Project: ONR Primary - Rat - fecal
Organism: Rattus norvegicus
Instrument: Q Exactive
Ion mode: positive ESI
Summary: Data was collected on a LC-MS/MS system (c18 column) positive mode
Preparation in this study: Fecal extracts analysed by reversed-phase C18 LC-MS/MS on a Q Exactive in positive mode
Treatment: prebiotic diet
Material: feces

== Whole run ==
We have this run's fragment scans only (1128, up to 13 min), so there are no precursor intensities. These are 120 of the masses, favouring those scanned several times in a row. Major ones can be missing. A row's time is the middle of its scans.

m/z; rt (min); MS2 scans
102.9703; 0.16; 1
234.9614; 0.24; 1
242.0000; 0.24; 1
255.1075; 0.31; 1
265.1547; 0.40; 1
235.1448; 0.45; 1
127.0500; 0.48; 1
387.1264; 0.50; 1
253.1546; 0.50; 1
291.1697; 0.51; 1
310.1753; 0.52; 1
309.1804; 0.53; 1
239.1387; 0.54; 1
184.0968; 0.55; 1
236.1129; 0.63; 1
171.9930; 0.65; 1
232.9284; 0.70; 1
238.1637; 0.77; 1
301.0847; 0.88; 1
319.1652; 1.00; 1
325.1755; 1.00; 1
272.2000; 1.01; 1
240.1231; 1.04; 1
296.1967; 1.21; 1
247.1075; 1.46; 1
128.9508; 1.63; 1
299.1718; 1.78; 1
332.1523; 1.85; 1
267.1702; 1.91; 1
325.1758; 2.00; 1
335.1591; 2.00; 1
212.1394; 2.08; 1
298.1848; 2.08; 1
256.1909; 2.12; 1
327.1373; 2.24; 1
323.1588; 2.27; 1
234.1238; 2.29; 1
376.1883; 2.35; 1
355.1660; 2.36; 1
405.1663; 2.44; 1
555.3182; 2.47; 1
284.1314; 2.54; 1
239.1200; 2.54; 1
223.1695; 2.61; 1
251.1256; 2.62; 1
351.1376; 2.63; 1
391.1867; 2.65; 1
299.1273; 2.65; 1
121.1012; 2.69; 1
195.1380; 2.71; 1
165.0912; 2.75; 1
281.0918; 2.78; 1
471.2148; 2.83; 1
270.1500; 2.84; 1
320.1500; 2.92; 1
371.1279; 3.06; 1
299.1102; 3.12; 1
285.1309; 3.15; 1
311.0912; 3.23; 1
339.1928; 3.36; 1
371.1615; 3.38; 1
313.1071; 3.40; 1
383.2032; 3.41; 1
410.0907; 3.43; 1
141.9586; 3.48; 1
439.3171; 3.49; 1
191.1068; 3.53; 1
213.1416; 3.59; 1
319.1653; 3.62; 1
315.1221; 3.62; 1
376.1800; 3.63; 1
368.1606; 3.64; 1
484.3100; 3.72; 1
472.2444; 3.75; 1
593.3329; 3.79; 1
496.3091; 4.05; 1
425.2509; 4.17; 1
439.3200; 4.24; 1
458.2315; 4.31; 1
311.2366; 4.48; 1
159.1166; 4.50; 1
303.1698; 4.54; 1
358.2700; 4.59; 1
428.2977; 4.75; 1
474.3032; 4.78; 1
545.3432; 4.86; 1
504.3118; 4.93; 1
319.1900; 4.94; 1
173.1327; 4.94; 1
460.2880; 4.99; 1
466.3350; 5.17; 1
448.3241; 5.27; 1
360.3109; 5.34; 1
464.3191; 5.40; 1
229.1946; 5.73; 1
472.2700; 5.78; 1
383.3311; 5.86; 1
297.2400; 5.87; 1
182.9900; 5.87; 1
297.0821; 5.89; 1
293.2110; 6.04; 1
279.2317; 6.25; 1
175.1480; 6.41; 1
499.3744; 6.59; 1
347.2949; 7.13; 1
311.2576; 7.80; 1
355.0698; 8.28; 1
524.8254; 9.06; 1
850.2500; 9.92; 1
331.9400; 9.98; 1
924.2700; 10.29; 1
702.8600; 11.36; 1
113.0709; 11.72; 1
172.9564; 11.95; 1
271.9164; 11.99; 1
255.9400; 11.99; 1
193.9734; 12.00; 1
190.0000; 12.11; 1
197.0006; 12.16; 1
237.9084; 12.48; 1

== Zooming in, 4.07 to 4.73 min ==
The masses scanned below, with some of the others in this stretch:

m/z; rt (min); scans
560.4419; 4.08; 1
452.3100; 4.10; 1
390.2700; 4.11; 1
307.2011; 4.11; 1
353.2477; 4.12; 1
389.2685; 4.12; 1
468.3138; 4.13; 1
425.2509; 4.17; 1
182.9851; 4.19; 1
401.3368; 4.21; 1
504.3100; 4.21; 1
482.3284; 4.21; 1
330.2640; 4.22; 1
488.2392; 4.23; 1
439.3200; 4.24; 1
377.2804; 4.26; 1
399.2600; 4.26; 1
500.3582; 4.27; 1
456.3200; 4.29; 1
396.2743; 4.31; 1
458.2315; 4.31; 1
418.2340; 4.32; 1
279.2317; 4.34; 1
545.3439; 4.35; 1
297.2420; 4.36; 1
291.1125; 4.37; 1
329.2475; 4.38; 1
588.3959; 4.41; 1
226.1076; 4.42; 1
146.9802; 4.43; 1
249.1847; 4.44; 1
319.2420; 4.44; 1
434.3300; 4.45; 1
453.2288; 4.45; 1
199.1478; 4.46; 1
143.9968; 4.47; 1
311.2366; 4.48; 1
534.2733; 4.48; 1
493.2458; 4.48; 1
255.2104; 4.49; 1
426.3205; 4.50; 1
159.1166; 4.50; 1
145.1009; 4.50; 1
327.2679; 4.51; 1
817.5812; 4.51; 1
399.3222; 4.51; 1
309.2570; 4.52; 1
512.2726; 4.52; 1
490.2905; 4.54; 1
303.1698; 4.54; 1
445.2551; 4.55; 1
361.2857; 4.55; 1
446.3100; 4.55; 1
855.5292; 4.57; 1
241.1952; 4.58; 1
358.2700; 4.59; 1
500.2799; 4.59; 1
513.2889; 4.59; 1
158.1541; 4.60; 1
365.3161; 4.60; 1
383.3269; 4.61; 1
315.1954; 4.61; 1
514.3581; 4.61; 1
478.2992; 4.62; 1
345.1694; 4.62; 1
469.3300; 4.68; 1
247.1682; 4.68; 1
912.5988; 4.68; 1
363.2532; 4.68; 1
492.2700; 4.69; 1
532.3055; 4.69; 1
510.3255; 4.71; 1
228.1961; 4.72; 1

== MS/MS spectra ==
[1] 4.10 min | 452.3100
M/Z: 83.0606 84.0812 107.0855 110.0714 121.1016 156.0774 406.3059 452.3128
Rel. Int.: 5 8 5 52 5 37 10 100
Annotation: Likely formula C24H41N3O5 ([M+H]+, ion C24H42N3O5+). A better scan would help confirm this. Confidence 0.79.
Ranked candidates for C24H41N3O5 [M+H]+:
- 0.09 O=C(O)CCCCCCCCCCCCCCCCC(=O)NC(Cc1cnc[nH]1)C(=O)O (in silico)
- 0.03 O=C(CCCCCCCC1OC1CCCCCCCCO)NC(Cc1cnc[nH]1)C(=O)O (in silico)
- 0.88 something else
Peak assignments:
- 83.0606 C4H7N2+
- 84.0812 C5H10N+
- 107.0855 C8H11+
- 110.0714 C5H8N3+
- 121.1016 C9H13+
- 156.0774 C6H10N3O2+
- 406.3059 C23H40N3O3+ loss of CH2O2
- 452.3128 precursor

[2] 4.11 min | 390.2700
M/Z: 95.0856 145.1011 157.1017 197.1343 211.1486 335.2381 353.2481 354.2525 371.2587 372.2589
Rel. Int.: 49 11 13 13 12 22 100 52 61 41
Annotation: By mass alone: 157.1017 C12H13+, 145.1011 C11H13+, 95.0856 C7H11+. No confident formula. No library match.

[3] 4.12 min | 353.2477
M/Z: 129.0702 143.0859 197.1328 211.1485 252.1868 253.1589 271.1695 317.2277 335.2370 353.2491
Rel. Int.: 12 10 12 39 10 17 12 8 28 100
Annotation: The ion is C24H33O2+. May be an in-source fragment. Confidence 0.94.
Peak assignments:
- 129.0702 C10H9+
- 143.0859 C11H11+
- 197.1328 C15H17+
- 211.1485 C16H19+
- 252.1868 C19H24+•
- 253.1589 C18H21O+
- 271.1695 C18H23O2+ loss of C6H10
- 317.2277 C24H29+ loss of 2 H2O
- 335.2370 C24H31O+ loss of H2O
- 353.2491 precursor

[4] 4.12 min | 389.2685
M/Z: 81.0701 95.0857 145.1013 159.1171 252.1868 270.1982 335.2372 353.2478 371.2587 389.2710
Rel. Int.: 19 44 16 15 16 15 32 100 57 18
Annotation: The ion is C24H37O4+. Confidence 1.00.
Peak assignments:
- 81.0701 C6H9+
- 95.0857 C7H11+
- 145.1013 C11H13+
- 159.1171 C12H15+
- 252.1868 C19H24+•
- 270.1982 C19H26O+•
- 335.2372 C24H31O+ loss of 3 H2O
- 353.2478 C24H33O2+ loss of 2 H2O
- 371.2587 C24H35O3+ loss of H2O
- 389.2710 precursor

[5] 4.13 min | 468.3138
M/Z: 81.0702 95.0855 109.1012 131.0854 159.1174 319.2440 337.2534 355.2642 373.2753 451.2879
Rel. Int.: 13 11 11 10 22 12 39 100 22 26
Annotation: The ion is C26H46NO4S+. Confidence 0.98.
Peak assignments:
- 81.0702 C6H9+
- 95.0855 C7H11+
- 109.1012 C8H13+
- 131.0854 C10H11+
- 159.1174 C12H15+
- 319.2440 C24H31+
- 337.2534 C24H33O+
- 355.2642 C24H35O2+
- 373.2753 C24H37O3+
- 451.2879 C26H43O4S+ loss of NH3

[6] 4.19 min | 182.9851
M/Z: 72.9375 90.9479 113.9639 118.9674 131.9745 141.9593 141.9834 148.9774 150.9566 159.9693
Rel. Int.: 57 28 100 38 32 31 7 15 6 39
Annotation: Reads as inorganic or metal-containing ion. Confidence 0.80.

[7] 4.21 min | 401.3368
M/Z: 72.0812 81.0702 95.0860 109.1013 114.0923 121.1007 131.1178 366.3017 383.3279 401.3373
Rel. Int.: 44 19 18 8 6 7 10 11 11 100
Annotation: Best ion formula, uncertain: C22H45N2O4+. Confidence 0.70.
Peak assignments:
- 72.0812 C4H10N+
- 81.0702 C6H9+
- 95.0860 C7H11+
- 109.1013 C8H13+
- 114.0923 C6H12NO+
- 121.1007 C9H13+
- 131.1178 C6H15N2O+
- 366.3017 C22H40NO3+ loss of H2O + NH3
- 383.3279 C22H43N2O3+ loss of H2O
- 401.3373 precursor

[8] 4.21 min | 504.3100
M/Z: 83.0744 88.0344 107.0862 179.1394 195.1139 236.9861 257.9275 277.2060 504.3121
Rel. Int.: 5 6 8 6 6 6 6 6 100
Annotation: The ion is C27H47NNaO4S+. This ion alone may not settle the call.

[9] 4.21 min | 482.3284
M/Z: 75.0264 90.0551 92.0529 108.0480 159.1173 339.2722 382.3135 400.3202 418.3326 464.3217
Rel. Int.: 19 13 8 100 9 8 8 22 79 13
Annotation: Likely formula C27H47NO4S ([M+H]+, ion C27H48NO4S+). Confidence 0.95. Likely class: Steroids and steroid derivatives.
Ranked candidates for C27H47NO4S [M+H]+:
- 0.28 CC(CCC(=O)NCCS(C)=O)C1CCC2C3C(O)CC4CC(O)CCC4(C)C3CCC12C
- 0.05 CC(CCC(=O)NCCS(C)=O)C1CCC2C3CC(O)C4CC(O)CCC4(C)C3CCC12C (in silico)
- 0.67 something else
Peak assignments:
- 75.0264 C3H7S+
- 90.0551 C3H8NO2+
- 92.0529 C3H10NS+
- 108.0480 C3H10NOS+
- 159.1173 C12H15+
- 339.2722 C21H39OS+
- 382.3135 C23H44NOS+
- 400.3202 C26H42NO2+
- 418.3326 C26H44NO3+ loss of CH4OS
- 464.3217 C27H46NO3S+ loss of H2O

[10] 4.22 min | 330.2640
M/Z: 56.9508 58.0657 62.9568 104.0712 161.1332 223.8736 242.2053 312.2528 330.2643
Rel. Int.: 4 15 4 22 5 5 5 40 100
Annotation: The ion is C18H36NO4+. Confidence 1.00.
Ranked candidates for C18H35NO4 [M+H]+:
- 0.12 C[N+](C)(CCCCCCCCCCCCCC(=O)O)CC(=O)[O-] (in silico)
- 0.88 something else
Peak assignments:
- 58.0657 C3H8N+
- 104.0712 C4H10NO2+
- 161.1332 C12H17+
- 312.2528 C18H34NO3+ loss of H2O
- 330.2643 precursor

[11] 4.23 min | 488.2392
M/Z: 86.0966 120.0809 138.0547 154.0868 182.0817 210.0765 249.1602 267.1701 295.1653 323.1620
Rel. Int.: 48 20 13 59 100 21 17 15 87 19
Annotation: By mass alone: 154.0868 C8H12NO2+, 120.0809 C8H10N+, 86.0966 C5H12N+. Possible markers: 120.0809 (phenylalanine immonium), 86.0966 (leucine or isoleucine immonium). Formula candidates: C25H34N3O7+ 0.36. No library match.

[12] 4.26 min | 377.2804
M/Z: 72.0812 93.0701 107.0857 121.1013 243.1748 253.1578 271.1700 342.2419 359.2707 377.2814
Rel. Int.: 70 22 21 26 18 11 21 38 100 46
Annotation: Likely formula C22H36N2O3 ([M+H]+, ion C22H37N2O3+). Confidence 0.93.
Peak assignments:
- 72.0812 C4H10N+
- 93.0701 C7H9+
- 107.0857 C8H11+
- 121.1013 C9H13+
- 243.1748 C17H23O+
- 342.2419 C22H32NO2+ loss of H2O + NH3
- 359.2707 C22H35N2O2+ loss of H2O
- 377.2814 precursor

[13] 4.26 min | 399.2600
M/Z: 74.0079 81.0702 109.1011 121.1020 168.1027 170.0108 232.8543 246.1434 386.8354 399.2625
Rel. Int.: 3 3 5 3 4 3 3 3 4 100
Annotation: Likely formula C22H36N2O3 ([M+Na]+, ion C22H36N2NaO3+). This ion alone may not settle the call. Confidence 0.84.
Peak assignments:
- 81.0702 C6H9+
- 109.1011 C8H13+
- 121.1020 C9H13+
- 168.1027 C9H14NO2+
- 399.2625 precursor

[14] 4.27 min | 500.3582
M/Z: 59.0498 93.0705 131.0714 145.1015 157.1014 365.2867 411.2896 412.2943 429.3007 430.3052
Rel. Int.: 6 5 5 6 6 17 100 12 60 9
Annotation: Likely formula C27H46O7 ([M+NH4]+, ion C27H50NO7+). Confidence 0.95. Likely class: Steroids and steroid derivatives.
Ranked candidates for C27H46O7 [M+NH4]+:
- 0.08 CC(CCC(O)C(C)C(=O)O)C1CCC2C3C(O)CC4CC(O)CC(O)C4(C)C3CC(O)C12C
- 0.05 CC(CCC(O)C(C)C(=O)O)C1CCC2C3C(O)C(O)C4CC(O)CCC4(C)C3CC(O)C12C
- 0.87 something else
Peak assignments:
- 59.0498 C3H7O+
- 93.0705 C7H9+
- 131.0714 C6H11O3+
- 145.1015 C11H13+
- 157.1014 C12H13+
- 411.2896 C27H39O3+
- 429.3007 C27H41O4+

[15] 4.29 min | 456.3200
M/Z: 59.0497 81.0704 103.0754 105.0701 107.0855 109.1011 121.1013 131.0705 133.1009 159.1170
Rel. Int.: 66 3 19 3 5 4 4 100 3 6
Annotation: By mass alone: 159.1170 C12H15+, 131.0705 C6H11O3+, 107.0855 C8H11+, 103.0754 C5H11O2+, 59.0497 C3H7O+. No confident formula. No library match.

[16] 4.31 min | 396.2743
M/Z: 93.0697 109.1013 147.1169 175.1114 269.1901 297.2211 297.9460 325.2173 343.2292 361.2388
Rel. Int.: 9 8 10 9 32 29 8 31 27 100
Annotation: Likely formula C22H34O5 ([M+NH4]+, ion C22H38NO5+). Confidence 0.94. Likely class: Steroids and steroid derivatives.
Peak assignments:
- 93.0697 C7H9+
- 109.1013 C8H13+
- 147.1169 C11H15+
- 175.1114 C12H15O+
- 269.1901 C19H25O+
- 297.2211 C21H29O+
- 325.2173 C22H29O2+
- 361.2388 C22H33O4+ loss of H2O + NH3

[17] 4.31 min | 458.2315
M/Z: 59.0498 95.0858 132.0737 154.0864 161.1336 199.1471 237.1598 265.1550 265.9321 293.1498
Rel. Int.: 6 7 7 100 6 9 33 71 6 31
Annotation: By mass alone: 154.0864 C8H12NO2+, 95.0858 C7H11+, 59.0498 C3H7O+. No confident formula. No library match.

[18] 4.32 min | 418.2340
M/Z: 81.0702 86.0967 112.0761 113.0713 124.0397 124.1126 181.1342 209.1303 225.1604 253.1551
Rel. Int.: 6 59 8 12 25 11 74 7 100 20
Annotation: By mass alone: 124.1126 C8H14N+, 124.0397 C6H6NO2+, 113.0713 C5H9N2O+, 112.0761 C6H10NO+, 86.0967 C5H12N+, 81.0702 C6H9+. Possible markers: 86.0967 (leucine or isoleucine immonium). Formula candidates: C22H32N3O5+ 0.50. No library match.

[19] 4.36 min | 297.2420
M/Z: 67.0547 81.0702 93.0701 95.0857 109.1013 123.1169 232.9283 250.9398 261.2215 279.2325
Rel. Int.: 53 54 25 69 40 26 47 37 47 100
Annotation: The ion is C18H33O3+. Confidence 1.00.
Peak assignments:
- 67.0547 C5H7+
- 81.0702 C6H9+
- 93.0701 C7H9+
- 95.0857 C7H11+
- 109.1013 C8H13+
- 123.1169 C9H15+
- 261.2215 C18H29O+ loss of 2 H2O
- 279.2325 C18H31O2+ loss of H2O

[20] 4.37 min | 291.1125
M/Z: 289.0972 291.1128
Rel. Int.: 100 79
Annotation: Best ion formula, uncertain: C18H15N2O2+.

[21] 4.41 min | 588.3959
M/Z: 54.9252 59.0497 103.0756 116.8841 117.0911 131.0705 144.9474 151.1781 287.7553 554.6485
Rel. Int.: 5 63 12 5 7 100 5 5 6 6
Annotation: By mass alone: 131.0705 C6H11O3+, 117.0911 C6H13O2+, 103.0756 C5H11O2+, 59.0497 C3H7O+. Formula candidates: C27H58NO12+ 0.29. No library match.

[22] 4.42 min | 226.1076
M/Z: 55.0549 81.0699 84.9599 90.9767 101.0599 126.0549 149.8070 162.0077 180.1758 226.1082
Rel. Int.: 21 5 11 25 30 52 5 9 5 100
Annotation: Best ion formula, uncertain: C11H16NO4+. Confidence 0.63.
Ranked candidates for C11H15NO4 [M+H]+:
- 0.35 5-(3-hydroxy-2-methyl-4-oxo-1-pyridinyl)pentanoic acid, Cc1c(O)c(=O)ccn1CCCCC(=O)O
- 0.65 something else
Peak assignments:
- 55.0549 C4H7+
- 81.0699 C6H9+
- 101.0599 C5H9O2+
- 126.0549 C6H8NO2+
- 226.1082 precursor

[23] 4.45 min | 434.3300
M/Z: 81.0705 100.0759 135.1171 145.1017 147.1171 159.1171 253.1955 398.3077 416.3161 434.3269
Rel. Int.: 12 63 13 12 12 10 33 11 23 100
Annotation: By mass alone: 159.1171 C12H15+, 147.1171 C11H15+, 145.1017 C11H13+, 135.1171 C10H15+, 100.0759 C5H10NO+, 81.0705 C6H9+. No confident formula. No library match.

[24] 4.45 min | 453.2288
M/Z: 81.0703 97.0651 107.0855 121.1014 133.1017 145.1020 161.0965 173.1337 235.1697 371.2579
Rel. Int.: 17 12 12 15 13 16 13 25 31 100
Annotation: By mass alone: 145.1020 C11H13+, 133.1017 C10H13+, 121.1014 C9H13+, 107.0855 C8H11+, 97.0651 C6H9O+, 81.0703 C6H9+. No confident formula. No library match.

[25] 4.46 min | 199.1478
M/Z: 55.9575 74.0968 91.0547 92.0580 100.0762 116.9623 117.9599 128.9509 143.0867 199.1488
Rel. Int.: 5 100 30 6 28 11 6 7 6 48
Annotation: The ion is C15H19+. A better scan would help confirm this. Much of the strong signal is not assigned to this ion.

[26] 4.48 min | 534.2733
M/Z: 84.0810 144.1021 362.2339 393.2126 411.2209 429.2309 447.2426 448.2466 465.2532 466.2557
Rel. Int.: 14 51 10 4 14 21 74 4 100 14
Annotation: By mass alone: 144.1021 C7H14NO2+, 84.0810 C5H10N+. No confident formula. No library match.

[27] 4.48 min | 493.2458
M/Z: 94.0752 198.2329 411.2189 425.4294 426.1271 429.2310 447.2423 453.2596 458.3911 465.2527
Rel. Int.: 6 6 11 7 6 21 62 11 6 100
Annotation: Mass differences fit CO to 465.2527, CH2O2 to 447.2423, CH2O2 + H2O to 429.2310. Formula candidates: C23H41O9S+ 0.18; C25H38N2O6P+ 0.17. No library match.

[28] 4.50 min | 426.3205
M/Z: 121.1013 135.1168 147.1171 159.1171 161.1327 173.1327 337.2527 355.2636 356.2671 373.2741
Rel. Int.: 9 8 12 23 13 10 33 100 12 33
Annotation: [M+NH4]+ of C24H40O5, probably Muricholic acid, CC(CCC(=O)O)C1CCC2C3C(O)C(O)C4CC(O)CCC4(C)C3CCC12C. Confidence 0.73.
Ranked candidates for C24H40O5 [M+NH4]+:
- 0.73 Muricholic acid, CC(CCC(=O)O)C1CCC2C3C(O)C(O)C4CC(O)CCC4(C)C3CCC12C
- 0.05 CC(CCC(=O)O)C1CCC2C3C(O)CC4CC(O)CCC4(C)C3C(O)CC12C
- 0.22 something else
Peak assignments:
- 121.1013 C9H13+
- 135.1168 C10H15+
- 147.1171 C11H15+
- 159.1171 C12H15+
- 161.1327 C12H17+
- 173.1327 C13H17+
- 337.2527 C24H33O+
- 355.2636 C24H35O2+
- 373.2741 C24H37O3+ loss of 2 H2O + NH3

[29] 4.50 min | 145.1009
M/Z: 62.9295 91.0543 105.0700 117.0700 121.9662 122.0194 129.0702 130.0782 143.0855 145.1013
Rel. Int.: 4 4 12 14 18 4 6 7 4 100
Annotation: The ion is C11H13+. Confidence 1.00.
Peak assignments:
- 91.0543 C7H7+ loss of C4H6
- 105.0700 C8H9+ loss of C3H4
- 117.0700 C9H9+ loss of C2H4
- 129.0702 C10H9+ loss of CH4
- 130.0782 C10H10+•
- 145.1013 precursor

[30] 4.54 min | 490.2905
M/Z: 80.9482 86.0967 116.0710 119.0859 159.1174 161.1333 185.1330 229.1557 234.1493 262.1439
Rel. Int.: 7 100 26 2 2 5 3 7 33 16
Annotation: Best ion formula, uncertain: C26H40N3O6+. Confidence 0.86. Likely class: Carboxylic acids and derivatives.
Peak assignments:
- 86.0967 C5H12N+
- 116.0710 C5H10NO2+
- 161.1333 C12H17+
- 229.1557 C11H21N2O3+
- 234.1493 C14H20NO2+
- 262.1439 C15H20NO3+

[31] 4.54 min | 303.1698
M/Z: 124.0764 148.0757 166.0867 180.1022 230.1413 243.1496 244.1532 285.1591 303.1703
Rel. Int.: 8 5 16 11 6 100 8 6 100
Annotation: Tentatively CCC1=C(C)C(=O)NC1=Cc1[nH]c(C)c(CCC(=O)O)c1C or a related isomer (C17H22N2O3, [M+H]+). Confidence 0.52. Likely class: Tetrapyrroles and derivatives.
Ranked candidates for C17H22N2O3 [M+H]+:
- 0.29 CCC1=C(C)C(=O)NC1=Cc1[nH]c(C)c(CCC(=O)O)c1C
- 0.05 CCC1=C(CC)C(=Cc2[nH]cc(CCC(=O)O)c2C)NC1=O
- 0.04 CCC1=C(C)C(=O)NC1=Cc1cc(C)c(CCCC(=O)O)[nH]1
- 0.62 something else
Peak assignments:
- 124.0764 C7H10NO+
- 148.0757 C9H10NO+
- 166.0867 C9H12NO2+
- 180.1022 C10H14NO2+
- 243.1496 C15H19N2O+ loss of C2H4O2
- 285.1591 C17H21N2O2+ loss of H2O
- 303.1703 precursor

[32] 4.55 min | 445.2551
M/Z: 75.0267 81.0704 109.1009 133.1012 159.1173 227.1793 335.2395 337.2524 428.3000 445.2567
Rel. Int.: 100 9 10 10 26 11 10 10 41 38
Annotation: Best ion formula, uncertain: C24H38NaO6+. A better scan would help confirm this. Much of the strong signal is not assigned to this ion.

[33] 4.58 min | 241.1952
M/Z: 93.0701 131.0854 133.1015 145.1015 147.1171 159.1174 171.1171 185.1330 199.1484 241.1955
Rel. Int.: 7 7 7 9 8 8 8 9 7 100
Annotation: Likely formula C18H28O2 ([M+H-2H2O]+, ion C18H25+). Confidence 0.79.
Ranked candidates:
- 0.25 19 norandrosterone, CC12CCC3C4CCC(O)CC4CCC3C1CCC2=O as [M+H-2H2O]+
- 0.08 CC1=C2CCC3C4=C(CCC3C2CC1)CC(O)CC4 as [M+H-H2O]+
- 0.03 CC12CCC3C4=C(CCCC4)CCC3C1CCC2=O as [M+H-H2O]+
- 0.64 something else
Peak assignments:
- 93.0701 C7H9+
- 131.0854 C10H11+
- 133.1015 C10H13+
- 145.1015 C11H13+ loss of C7H12
- 147.1171 C11H15+ loss of C7H10
- 159.1174 C12H15+ loss of C6H10
- 171.1171 C13H15+ loss of C5H10
- 185.1330 C14H17+ loss of C4H8
- 199.1484 C15H19+ loss of C3H6
- 241.1955 precursor

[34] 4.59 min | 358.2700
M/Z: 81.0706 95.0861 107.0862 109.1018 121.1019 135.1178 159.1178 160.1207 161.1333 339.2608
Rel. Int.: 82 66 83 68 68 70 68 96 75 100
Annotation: By mass alone: 135.1178 C10H15+, 121.1019 C9H13+, 109.1018 C8H13+, 107.0862 C8H11+, 95.0861 C7H11+, 81.0706 C6H9+. No confident formula. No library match.

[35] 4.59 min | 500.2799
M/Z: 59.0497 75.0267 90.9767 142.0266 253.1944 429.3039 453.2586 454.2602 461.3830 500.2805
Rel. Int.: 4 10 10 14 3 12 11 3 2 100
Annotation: The ion is C27H43NNaO4S+. This ion alone may not settle the call.

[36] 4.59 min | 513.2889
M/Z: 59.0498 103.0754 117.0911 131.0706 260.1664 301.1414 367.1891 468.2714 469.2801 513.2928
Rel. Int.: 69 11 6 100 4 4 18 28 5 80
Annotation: By mass alone: 131.0706 C6H11O3+, 117.0911 C6H13O2+, 103.0754 C5H11O2+, 59.0498 C3H7O+. No confident formula. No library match.

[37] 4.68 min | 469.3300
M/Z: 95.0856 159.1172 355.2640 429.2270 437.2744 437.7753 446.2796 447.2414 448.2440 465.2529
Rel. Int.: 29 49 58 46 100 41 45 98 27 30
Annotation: By mass alone: 159.1172 C12H15+, 95.0856 C7H11+. No confident formula. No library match.

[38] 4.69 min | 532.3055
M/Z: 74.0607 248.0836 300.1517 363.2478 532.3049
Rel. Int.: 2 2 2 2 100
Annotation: The ion is C28H47NNaO5S+. This ion alone may not settle the call.

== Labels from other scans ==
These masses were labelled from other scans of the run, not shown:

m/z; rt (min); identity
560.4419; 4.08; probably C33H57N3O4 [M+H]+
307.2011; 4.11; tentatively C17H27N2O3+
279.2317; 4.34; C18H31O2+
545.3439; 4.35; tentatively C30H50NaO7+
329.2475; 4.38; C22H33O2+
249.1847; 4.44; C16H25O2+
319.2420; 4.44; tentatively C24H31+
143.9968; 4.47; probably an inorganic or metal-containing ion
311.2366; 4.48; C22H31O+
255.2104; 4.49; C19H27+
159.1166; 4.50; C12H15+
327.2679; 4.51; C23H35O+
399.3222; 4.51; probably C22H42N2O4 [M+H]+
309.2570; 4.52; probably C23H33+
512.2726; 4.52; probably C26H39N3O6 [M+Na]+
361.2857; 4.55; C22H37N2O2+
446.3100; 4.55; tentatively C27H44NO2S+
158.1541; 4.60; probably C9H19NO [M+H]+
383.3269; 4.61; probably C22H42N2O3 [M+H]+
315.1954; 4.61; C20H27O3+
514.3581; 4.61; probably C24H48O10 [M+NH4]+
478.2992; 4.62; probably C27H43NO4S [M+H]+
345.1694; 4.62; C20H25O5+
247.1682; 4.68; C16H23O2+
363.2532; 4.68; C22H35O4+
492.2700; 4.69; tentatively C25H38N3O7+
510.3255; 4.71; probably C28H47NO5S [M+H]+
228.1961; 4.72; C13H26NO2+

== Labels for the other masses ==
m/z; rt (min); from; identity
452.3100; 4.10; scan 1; probably C24H41N3O5 [M+H]+
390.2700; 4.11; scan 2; unknown
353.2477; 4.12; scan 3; C24H33O2+
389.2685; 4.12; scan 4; C24H37O4+
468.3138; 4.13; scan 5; C26H46NO4S+
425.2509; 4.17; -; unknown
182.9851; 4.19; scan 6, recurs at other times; probably an inorganic or metal-containing ion (perhaps background, or a peak's tail)
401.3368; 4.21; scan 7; tentatively C22H45N2O4+
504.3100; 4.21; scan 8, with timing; probably [M+Na]+ of the molecule that gives 482.3284 (C27H47NO4S)
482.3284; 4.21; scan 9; probably C27H47NO4S [M+H]+
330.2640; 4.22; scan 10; C18H36NO4+
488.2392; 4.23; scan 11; unknown
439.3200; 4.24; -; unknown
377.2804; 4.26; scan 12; probably C22H36N2O3 [M+H]+
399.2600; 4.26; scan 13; probably C22H36N2O3 [M+Na]+
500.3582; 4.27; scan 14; probably C27H46O7 [M+NH4]+
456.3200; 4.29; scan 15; unknown
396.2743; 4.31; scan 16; probably C22H34O5 [M+NH4]+
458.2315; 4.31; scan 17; unknown
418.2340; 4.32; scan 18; unknown
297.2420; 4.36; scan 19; C18H33O3+
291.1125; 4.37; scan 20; tentatively C18H15N2O2+
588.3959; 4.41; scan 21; unknown
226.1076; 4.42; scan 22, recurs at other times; tentatively C11H16NO4+ (perhaps background, or a peak's tail)
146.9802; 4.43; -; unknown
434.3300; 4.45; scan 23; unknown
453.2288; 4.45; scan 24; unknown
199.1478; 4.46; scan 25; probably C15H19+ (the spectrum may be mixed)
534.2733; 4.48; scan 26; unknown
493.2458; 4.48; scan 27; unknown
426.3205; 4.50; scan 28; likely Muricholic acid, C24H40O5 [M+NH4]+
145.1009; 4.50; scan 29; C11H13+
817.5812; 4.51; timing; probably [2M+H]+ of the molecule that gives 426.3205 (likely Muricholic acid)
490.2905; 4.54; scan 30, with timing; probably [M+H]+ of the molecule that gives 512.2726 (C26H39N3O6)
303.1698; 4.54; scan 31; tentatively CCC1=C(C)C(=O)NC1=Cc1[nH]c(C)c(CCC(=O)O)c1C or an isomer, C17H22N2O3 [M+H]+
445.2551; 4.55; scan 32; tentatively C24H38NaO6+ (the spectrum may be mixed)
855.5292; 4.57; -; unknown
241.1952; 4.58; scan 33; probably C18H28O2 [M+H-2H2O]+
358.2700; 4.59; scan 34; unknown
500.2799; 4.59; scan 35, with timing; probably [M+Na]+ of the molecule that gives 478.2992 (C27H43NO4S)
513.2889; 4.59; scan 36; unknown
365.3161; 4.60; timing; probably [M+H-H2O]+ of the molecule that gives 383.3269 (C22H42N2O3)
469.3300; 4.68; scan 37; unknown
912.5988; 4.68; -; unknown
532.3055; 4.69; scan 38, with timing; probably [M+Na]+ of the molecule that gives 510.3255 (C28H47NO5S)

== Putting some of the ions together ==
- At 4.21 min, 2 masses probably come from one molecule, C27H47NO4S: 482.3284 [M+H]+ and 504.3100 [M+Na]+.
- At 4.50 min, 2 masses probably come from one molecule, likely Muricholic acid (C24H40O5): 426.3205 [M+NH4]+ and 817.5812 [2M+H]+.
- At 4.52 min, 2 masses probably come from one molecule, C26H39N3O6: 512.2726 [M+Na]+ and 490.2905 [M+H]+.
- At 4.61 min, 2 masses probably come from one molecule, C22H42N2O3: 383.3269 [M+H]+ and 365.3161 [M+H-H2O]+.
- At 4.62 min, 2 masses probably come from one molecule, C27H43NO4S: 478.2992 [M+H]+ and 500.2799 [M+Na]+.
- At 4.71 min, 2 masses probably come from one molecule, C28H47NO5S: 510.3255 [M+H]+ and 532.3055 [M+Na]+.